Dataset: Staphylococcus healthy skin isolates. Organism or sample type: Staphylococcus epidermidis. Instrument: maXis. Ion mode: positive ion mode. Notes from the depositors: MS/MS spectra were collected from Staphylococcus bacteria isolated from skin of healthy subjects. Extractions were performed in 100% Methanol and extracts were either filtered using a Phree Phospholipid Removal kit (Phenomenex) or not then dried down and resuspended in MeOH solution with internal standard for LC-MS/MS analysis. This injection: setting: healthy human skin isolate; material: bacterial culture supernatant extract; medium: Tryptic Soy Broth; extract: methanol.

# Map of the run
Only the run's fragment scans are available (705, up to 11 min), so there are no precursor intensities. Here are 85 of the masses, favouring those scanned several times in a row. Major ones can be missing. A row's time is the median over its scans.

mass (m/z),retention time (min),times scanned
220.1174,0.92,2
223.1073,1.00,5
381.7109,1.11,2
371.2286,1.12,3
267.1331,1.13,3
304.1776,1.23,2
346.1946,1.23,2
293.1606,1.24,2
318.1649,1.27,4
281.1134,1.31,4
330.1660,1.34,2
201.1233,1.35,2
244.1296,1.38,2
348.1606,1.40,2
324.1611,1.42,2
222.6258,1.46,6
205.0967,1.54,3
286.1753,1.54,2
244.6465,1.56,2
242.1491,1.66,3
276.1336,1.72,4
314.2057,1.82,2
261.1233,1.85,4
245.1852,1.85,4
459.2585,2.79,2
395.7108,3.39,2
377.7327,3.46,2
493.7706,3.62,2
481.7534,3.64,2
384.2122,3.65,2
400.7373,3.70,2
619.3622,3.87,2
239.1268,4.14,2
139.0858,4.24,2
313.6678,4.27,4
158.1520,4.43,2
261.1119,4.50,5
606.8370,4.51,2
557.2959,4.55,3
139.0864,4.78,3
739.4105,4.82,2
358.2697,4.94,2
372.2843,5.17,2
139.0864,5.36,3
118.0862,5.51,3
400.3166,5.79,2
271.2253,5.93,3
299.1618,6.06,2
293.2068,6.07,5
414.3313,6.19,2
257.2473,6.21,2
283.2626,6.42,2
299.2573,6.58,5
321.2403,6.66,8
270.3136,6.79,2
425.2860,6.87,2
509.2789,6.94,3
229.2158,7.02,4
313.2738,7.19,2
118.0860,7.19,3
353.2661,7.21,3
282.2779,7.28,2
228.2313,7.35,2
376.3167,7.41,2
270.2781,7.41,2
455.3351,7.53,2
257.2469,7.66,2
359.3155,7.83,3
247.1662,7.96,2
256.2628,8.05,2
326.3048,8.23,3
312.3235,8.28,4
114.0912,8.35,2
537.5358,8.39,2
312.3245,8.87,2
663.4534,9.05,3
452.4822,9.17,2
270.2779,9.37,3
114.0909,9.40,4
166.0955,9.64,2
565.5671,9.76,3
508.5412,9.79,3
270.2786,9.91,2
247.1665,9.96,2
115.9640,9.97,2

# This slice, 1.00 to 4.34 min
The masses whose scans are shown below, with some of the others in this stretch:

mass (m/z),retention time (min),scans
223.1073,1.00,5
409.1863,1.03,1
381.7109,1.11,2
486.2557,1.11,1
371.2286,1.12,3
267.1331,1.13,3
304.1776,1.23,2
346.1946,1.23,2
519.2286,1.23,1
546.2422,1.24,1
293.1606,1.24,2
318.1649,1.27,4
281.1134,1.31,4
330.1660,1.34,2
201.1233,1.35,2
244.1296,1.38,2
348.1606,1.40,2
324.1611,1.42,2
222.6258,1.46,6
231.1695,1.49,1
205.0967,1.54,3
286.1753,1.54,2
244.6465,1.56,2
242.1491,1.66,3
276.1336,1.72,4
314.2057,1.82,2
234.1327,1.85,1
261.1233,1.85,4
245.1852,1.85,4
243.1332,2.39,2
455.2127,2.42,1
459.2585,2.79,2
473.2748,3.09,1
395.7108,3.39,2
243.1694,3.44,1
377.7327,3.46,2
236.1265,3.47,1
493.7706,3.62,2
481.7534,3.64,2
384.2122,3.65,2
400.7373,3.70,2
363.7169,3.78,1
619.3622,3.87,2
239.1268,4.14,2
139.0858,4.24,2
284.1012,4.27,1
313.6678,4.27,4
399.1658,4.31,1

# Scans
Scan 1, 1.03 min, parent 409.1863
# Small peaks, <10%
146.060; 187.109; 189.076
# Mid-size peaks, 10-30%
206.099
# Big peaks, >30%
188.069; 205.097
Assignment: Ion formula C22H25N4O4+; adduct and structure open. Class: Indoles and derivatives.
Fragment ions: 146.060 C9H8NO+; 187.109 C8H15N2O3+; 188.069 C11H10NO2+; 189.076 C9H9N4O+; 205.097 C11H13N2O2+

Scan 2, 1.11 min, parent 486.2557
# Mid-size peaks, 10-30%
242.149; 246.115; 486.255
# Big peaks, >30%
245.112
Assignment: Ion formula C21H36N5O8+; adduct and structure open.
Fragment ions: 242.149 C11H20N3O3+; 245.112 C10H17N2O5+; 486.255 precursor

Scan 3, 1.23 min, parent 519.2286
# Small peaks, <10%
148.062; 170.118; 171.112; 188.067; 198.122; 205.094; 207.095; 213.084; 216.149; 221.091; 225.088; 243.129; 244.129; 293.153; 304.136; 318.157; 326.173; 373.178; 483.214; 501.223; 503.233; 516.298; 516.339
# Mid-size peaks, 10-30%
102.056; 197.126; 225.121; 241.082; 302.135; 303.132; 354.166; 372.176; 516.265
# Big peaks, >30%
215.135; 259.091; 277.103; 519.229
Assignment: C21H35N4O11+; most likely C21H34N4O11 as [M+H]+. No structure assigned. Class: Polypeptides.
Fragment ions: 102.056 C4H8NO2+; 148.062 C5H10NO4+; 170.118 C9H16NO2+; 171.112 C8H15N2O2+; 188.067 C6H10N3O4+; 198.122 C9H16N3O2+; 207.095 C7H15N2O5+; 213.084 C4H13N4O6+; 216.149 C13H18N3+; 221.091 C11H13N2O3+; 225.088 C10H13N2O4+; 241.082 C10H13N2O5+; 243.129 C6H19N4O6+; 244.129 C10H18N3O4+; 259.091 C10H15N2O6+; 277.103 C10H17N2O7+; 302.135 C12H20N3O6+; 303.132 C11H19N4O6+; 318.157 C14H24NO7+; 354.166 C16H24N3O6+; 372.176 C16H26N3O7+; 483.214 C21H31N4O9+ loss of 2 H2O; 501.223 C21H33N4O10+ loss of H2O; 519.229 precursor

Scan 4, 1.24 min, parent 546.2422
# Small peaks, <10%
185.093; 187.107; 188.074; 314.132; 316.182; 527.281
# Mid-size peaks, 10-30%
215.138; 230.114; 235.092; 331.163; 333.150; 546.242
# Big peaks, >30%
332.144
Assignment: C22H36N5O11+; most likely C22H35N5O11 as [M+H]+. No structure assigned.
Fragment ions: 185.093 C8H13N2O3+; 187.107 C8H15N2O3+; 215.138 C10H19N2O3+; 230.114 C9H16N3O4+; 235.092 C8H15N2O6+; 546.242 precursor
Possible structures for C22H35N5O11 [M+H]+ (probability): CC(C)C(NC(=O)C(N)CC(=O)O)C(=O)N1CCCC1C(=O)NC(CO)C(=O)NC(CCC(=O)O)C(=O)O (in silico) 0.11; CC(C)C(N)C(=O)NC(CC(=O)O)C(=O)N1CCCC1C(=O)NC(CO)C(=O)NC(CCC(=O)O)C(=O)O (in silico) 0.04; other 0.85

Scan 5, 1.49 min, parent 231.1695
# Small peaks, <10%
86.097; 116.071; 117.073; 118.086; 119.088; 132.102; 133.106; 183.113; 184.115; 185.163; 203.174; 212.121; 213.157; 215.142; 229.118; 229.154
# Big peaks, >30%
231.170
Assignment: Ion formula C11H23N2O3+; adduct and structure open. Class: Carboxylic acids and derivatives.
Fragment ions: 86.097 C5H12N+; 116.071 C5H10NO2+; 118.086 C5H12NO2+; 132.102 C6H14NO2+ loss of C5H9NO; 183.113 C9H15N2O2+; 185.163 C10H21N2O+ loss of CH2O2; 203.174 C10H23N2O2+ loss of CO; 213.157 C11H21N2O2+ loss of H2O; 231.170 precursor

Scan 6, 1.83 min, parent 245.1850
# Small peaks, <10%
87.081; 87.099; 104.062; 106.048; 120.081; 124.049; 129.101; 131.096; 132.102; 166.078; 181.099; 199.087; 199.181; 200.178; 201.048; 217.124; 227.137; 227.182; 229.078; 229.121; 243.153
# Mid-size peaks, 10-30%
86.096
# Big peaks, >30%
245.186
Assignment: C12H25N2O3+; most likely C12H24N2O3 as [M+H]+. No structure assigned. Class: Carboxylic acids and derivatives.
Fragment ions: 86.096 C5H12N+; 87.081 C5H11O+; 120.081 C8H10N+; 129.101 C6H13N2O+; 132.102 C6H14NO2+; 199.181 C11H23N2O+ loss of CH2O2; 245.186 precursor
Possible structures for C12H24N2O3 [M+H]+ (probability): Leucylleucine, CC(C)CC(N)C(=O)NC(CC(C)C)C(=O)O 0.26; H-Leu-Ile-OH, CCC(C)C(NC(=O)C(N)CC(C)C)C(=O)O 0.13; 2-(2-aminohexanoylamino)-4-methylpentanoic acid, CCCCC(N)C(=O)NC(CC(C)C)C(=O)O 0.04; H-Ile-Leu-OH, CCC(C)C(N)C(=O)NC(CC(C)C)C(=O)O 0.03; other 0.54

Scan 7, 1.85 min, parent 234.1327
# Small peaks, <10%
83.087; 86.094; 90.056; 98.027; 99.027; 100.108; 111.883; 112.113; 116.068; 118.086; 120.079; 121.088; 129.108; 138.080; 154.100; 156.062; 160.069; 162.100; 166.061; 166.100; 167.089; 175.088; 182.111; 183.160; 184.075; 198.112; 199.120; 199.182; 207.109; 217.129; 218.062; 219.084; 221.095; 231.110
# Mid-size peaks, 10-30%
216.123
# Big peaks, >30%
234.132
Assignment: Best ion formula, uncertain: C10H20NO5+.

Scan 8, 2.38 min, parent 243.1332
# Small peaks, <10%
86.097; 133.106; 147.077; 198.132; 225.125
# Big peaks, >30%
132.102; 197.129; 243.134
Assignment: C11H19N2O4+; most likely C11H18N2O4 as [M+H]+. No structure assigned. Class: Carboxylic acids and derivatives.
Fragment ions: 86.097 C5H12N+; 132.102 C6H14NO2+; 147.077 C5H11N2O3+ loss of C6H8O; 197.129 C10H17N2O2+ loss of CH2O2; 225.125 C11H17N2O3+ loss of H2O; 243.134 precursor
Possible structures for C11H18N2O4 [M+H]+ (probability): Pyroglutamylleucine, CC(C)CC(NC(=O)C1CCC(=O)N1)C(=O)O 0.43; PyroglutamylIsoleucine, CCC(C)C(NC(=O)C1CCC(=O)N1)C(=O)O 0.09; other 0.48

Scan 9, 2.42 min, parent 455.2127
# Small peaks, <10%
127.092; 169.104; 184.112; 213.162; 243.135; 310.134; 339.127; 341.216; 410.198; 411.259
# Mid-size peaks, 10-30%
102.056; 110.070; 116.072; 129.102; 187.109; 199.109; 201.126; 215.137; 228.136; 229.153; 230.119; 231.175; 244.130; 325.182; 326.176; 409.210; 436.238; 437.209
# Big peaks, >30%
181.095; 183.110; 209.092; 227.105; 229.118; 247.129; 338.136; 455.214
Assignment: Ion formula C20H31N4O8+; adduct and structure open.
Fragment ions: 102.056 C4H8NO2+; 110.070 C5H8N3+; 116.072 C5H10NO2+; 129.102 C6H13N2O+; 181.095 C9H13N2O2+; 183.110 C4H15N4O4+; 201.126 C14H17O+; 209.092 C10H13N2O3+; 215.137 C10H19N2O3+; 229.118 C10H17N2O4+; 229.153 C11H21N2O3+; 231.175 C16H23O+; 244.130 C10H18N3O4+; 247.129 C10H19N2O5+; 338.136 C15H20N3O6+; 339.127 C14H19N4O6+; 341.216 C16H29N4O4+; 409.210 C19H29N4O6+ loss of CH2O2; 455.214 precursor

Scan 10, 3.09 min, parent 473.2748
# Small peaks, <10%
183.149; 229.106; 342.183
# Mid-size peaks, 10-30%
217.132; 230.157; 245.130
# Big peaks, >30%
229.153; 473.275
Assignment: C25H37N4O5+; most likely C25H36N4O5 as [M+H]+. No structure assigned. Class: Polypeptides.
Fragment ions: 183.149 C10H19N2O+; 229.153 C11H21N2O3+; 473.275 precursor
Possible structures for C25H36N4O5 [M+H]+ (probability): CCC(C)C(NC(=O)C1CCCN1C(=O)C(Cc1ccccc1)NC(=O)C1CCCN1)C(=O)O (in silico) 0.19; CC(C)CC(NC(=O)C1CCCN1C(=O)C(Cc1ccccc1)NC(=O)C1CCCN1)C(=O)O (in silico) 0.03; other 0.78

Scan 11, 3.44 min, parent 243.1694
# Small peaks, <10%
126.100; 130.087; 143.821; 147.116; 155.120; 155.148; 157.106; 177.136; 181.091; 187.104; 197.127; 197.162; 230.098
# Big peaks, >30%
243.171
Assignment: Best ion formula, uncertain: C12H23N2O3+. Another ion of the same compound would help confirm this.
Fragment ions: 130.087 C6H12NO2+; 147.116 C11H15+; 197.127 C10H17N2O2+ loss of C2H6O; 197.162 C11H21N2O+ loss of CH2O2; 243.171 precursor

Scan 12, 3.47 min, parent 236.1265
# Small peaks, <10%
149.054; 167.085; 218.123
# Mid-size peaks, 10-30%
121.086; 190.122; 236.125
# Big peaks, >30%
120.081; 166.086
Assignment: Best ion formula, uncertain: C13H18NO3+. Class: Carboxylic acids and derivatives.
Fragment ions: 120.081 C8H10N+; 166.086 C9H12NO2+ loss of C4H6O; 190.122 C12H16NO+ loss of CH2O2
Possible structures for C13H17NO3 [M+H]+ (probability): 2-(2-methylpropanoylamino)-3-phenylpropanoic acid, CC(C)C(=O)NC(Cc1ccccc1)C(=O)O 0.29; Phe-C4:0, CCCC(=O)NC(Cc1ccccc1)C(=O)O 0.16; other 0.55

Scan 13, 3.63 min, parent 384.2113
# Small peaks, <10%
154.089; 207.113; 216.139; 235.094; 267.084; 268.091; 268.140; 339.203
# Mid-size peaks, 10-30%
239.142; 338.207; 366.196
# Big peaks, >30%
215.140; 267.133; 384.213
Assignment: C18H30N3O6+; most likely C18H29N3O6 as [M+H]+. No structure assigned.
Fragment ions: 207.113 C11H15N2O2+; 215.140 C10H19N2O3+; 216.139 C14H18NO+; 239.142 C17H19O+; 267.084 C13H15O6+; 267.133 C13H19N2O4+; 268.091 C11H14N3O5+; 338.207 C17H28N3O4+ loss of CH2O2; 384.213 precursor

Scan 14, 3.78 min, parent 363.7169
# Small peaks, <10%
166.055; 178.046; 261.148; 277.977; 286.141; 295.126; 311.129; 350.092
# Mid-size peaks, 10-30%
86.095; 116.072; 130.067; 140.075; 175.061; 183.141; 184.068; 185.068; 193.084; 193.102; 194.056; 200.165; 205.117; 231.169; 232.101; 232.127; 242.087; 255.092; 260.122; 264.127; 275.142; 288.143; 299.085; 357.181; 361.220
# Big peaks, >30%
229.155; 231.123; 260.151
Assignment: By mass alone: 116.072 C5H10NO2+, 86.095 C5H12N+. Commonly read as 86.095 (leucine or isoleucine immonium), though other structures fit.

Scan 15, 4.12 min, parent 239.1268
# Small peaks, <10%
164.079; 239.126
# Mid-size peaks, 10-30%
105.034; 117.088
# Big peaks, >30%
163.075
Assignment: C13H19O4+; most likely C13H18O4 as [M+H]+. No structure assigned. Class: Benzene and substituted derivatives.
Fragment ions: 105.034 C7H5O+; 163.075 C10H11O2+ loss of C3H8O2; 239.126 precursor

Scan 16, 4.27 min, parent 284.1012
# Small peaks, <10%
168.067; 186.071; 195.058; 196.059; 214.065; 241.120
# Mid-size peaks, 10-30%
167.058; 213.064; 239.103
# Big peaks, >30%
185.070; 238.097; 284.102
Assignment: C15H14N3O3+; most likely C15H13N3O3 as [M+H]+. No structure assigned.
Fragment ions: 168.067 C8H10NO3+; 185.070 C11H9N2O+ loss of C4H5NO2; 213.064 C12H9N2O2+ loss of C3H5NO; 238.097 C14H12N3O+ loss of CH2O2; 284.102 precursor
Possible structures for C15H13N3O3 [M+H]+ (probability): 2-(9H-pyrido[3,4-b]indole-3-carbonylamino)propanoic acid, CC(NC(=O)c1cc2c(cn1)[nH]c1ccccc12)C(=O)O 0.29; CC(NC(=O)c1nccc2c1[nH]c1ccccc12)C(=O)O (in silico) 0.15; other 0.56

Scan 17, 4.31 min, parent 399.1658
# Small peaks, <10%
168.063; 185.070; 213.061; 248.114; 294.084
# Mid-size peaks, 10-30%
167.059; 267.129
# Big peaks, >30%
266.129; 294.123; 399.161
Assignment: C20H23N4O5+; most likely C20H22N4O5 as [M+H]+. No structure assigned.
Fragment ions: 167.059 C11H7N2+; 185.070 C11H9N2O+; 213.061 C7H9N4O4+; 266.129 C16H16N3O+; 294.084 C16H12N3O3+; 294.123 C17H16N3O2+
Possible structures for C20H22N4O5 [M+H]+ (probability): CC(C)C(NC(=O)c1cc2c(cn1)[nH]c1ccccc12)C(=O)NC(CO)C(=O)O (in silico) 0.22; other 0.78

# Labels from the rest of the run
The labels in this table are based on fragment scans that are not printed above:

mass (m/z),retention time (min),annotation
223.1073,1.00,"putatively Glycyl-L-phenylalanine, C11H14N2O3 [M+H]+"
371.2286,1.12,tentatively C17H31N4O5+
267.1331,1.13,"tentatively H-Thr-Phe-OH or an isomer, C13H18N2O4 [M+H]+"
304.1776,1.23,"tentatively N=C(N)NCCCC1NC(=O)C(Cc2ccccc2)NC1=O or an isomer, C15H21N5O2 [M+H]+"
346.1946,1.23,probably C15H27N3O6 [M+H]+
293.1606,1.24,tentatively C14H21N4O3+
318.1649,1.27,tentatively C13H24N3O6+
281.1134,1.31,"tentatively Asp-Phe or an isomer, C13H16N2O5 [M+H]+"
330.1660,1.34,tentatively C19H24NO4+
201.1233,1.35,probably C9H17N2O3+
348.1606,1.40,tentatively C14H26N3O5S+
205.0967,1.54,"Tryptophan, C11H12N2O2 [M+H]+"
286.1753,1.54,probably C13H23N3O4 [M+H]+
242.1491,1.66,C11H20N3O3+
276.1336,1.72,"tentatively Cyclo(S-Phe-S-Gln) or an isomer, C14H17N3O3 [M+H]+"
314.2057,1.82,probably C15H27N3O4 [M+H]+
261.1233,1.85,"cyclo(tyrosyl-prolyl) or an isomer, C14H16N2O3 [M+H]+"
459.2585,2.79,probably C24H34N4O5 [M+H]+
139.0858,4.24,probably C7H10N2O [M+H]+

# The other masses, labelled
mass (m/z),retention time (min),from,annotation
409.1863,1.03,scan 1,C22H25N4O4+
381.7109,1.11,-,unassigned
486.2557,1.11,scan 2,C21H36N5O8+
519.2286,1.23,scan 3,probably C21H34N4O11 [M+H]+
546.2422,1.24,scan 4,probably C22H35N5O11 [M+H]+
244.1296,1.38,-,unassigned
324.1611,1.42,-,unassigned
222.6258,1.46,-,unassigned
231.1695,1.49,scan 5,C11H23N2O3+
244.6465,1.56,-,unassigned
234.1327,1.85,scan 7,tentatively C10H20NO5+
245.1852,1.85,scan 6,probably C12H24N2O3 [M+H]+
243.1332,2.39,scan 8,probably C11H18N2O4 [M+H]+
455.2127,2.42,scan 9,C20H31N4O8+
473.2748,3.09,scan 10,probably C25H36N4O5 [M+H]+
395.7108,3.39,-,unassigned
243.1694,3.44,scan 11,tentatively C12H23N2O3+
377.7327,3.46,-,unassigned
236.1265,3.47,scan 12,tentatively C13H18NO3+
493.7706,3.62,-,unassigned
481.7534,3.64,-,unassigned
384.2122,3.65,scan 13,probably C18H29N3O6 [M+H]+
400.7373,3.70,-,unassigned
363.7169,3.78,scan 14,unassigned
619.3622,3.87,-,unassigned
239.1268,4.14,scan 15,probably C13H18O4 [M+H]+
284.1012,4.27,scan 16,probably C15H13N3O3 [M+H]+
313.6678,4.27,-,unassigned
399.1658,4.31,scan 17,probably C20H22N4O5 [M+H]+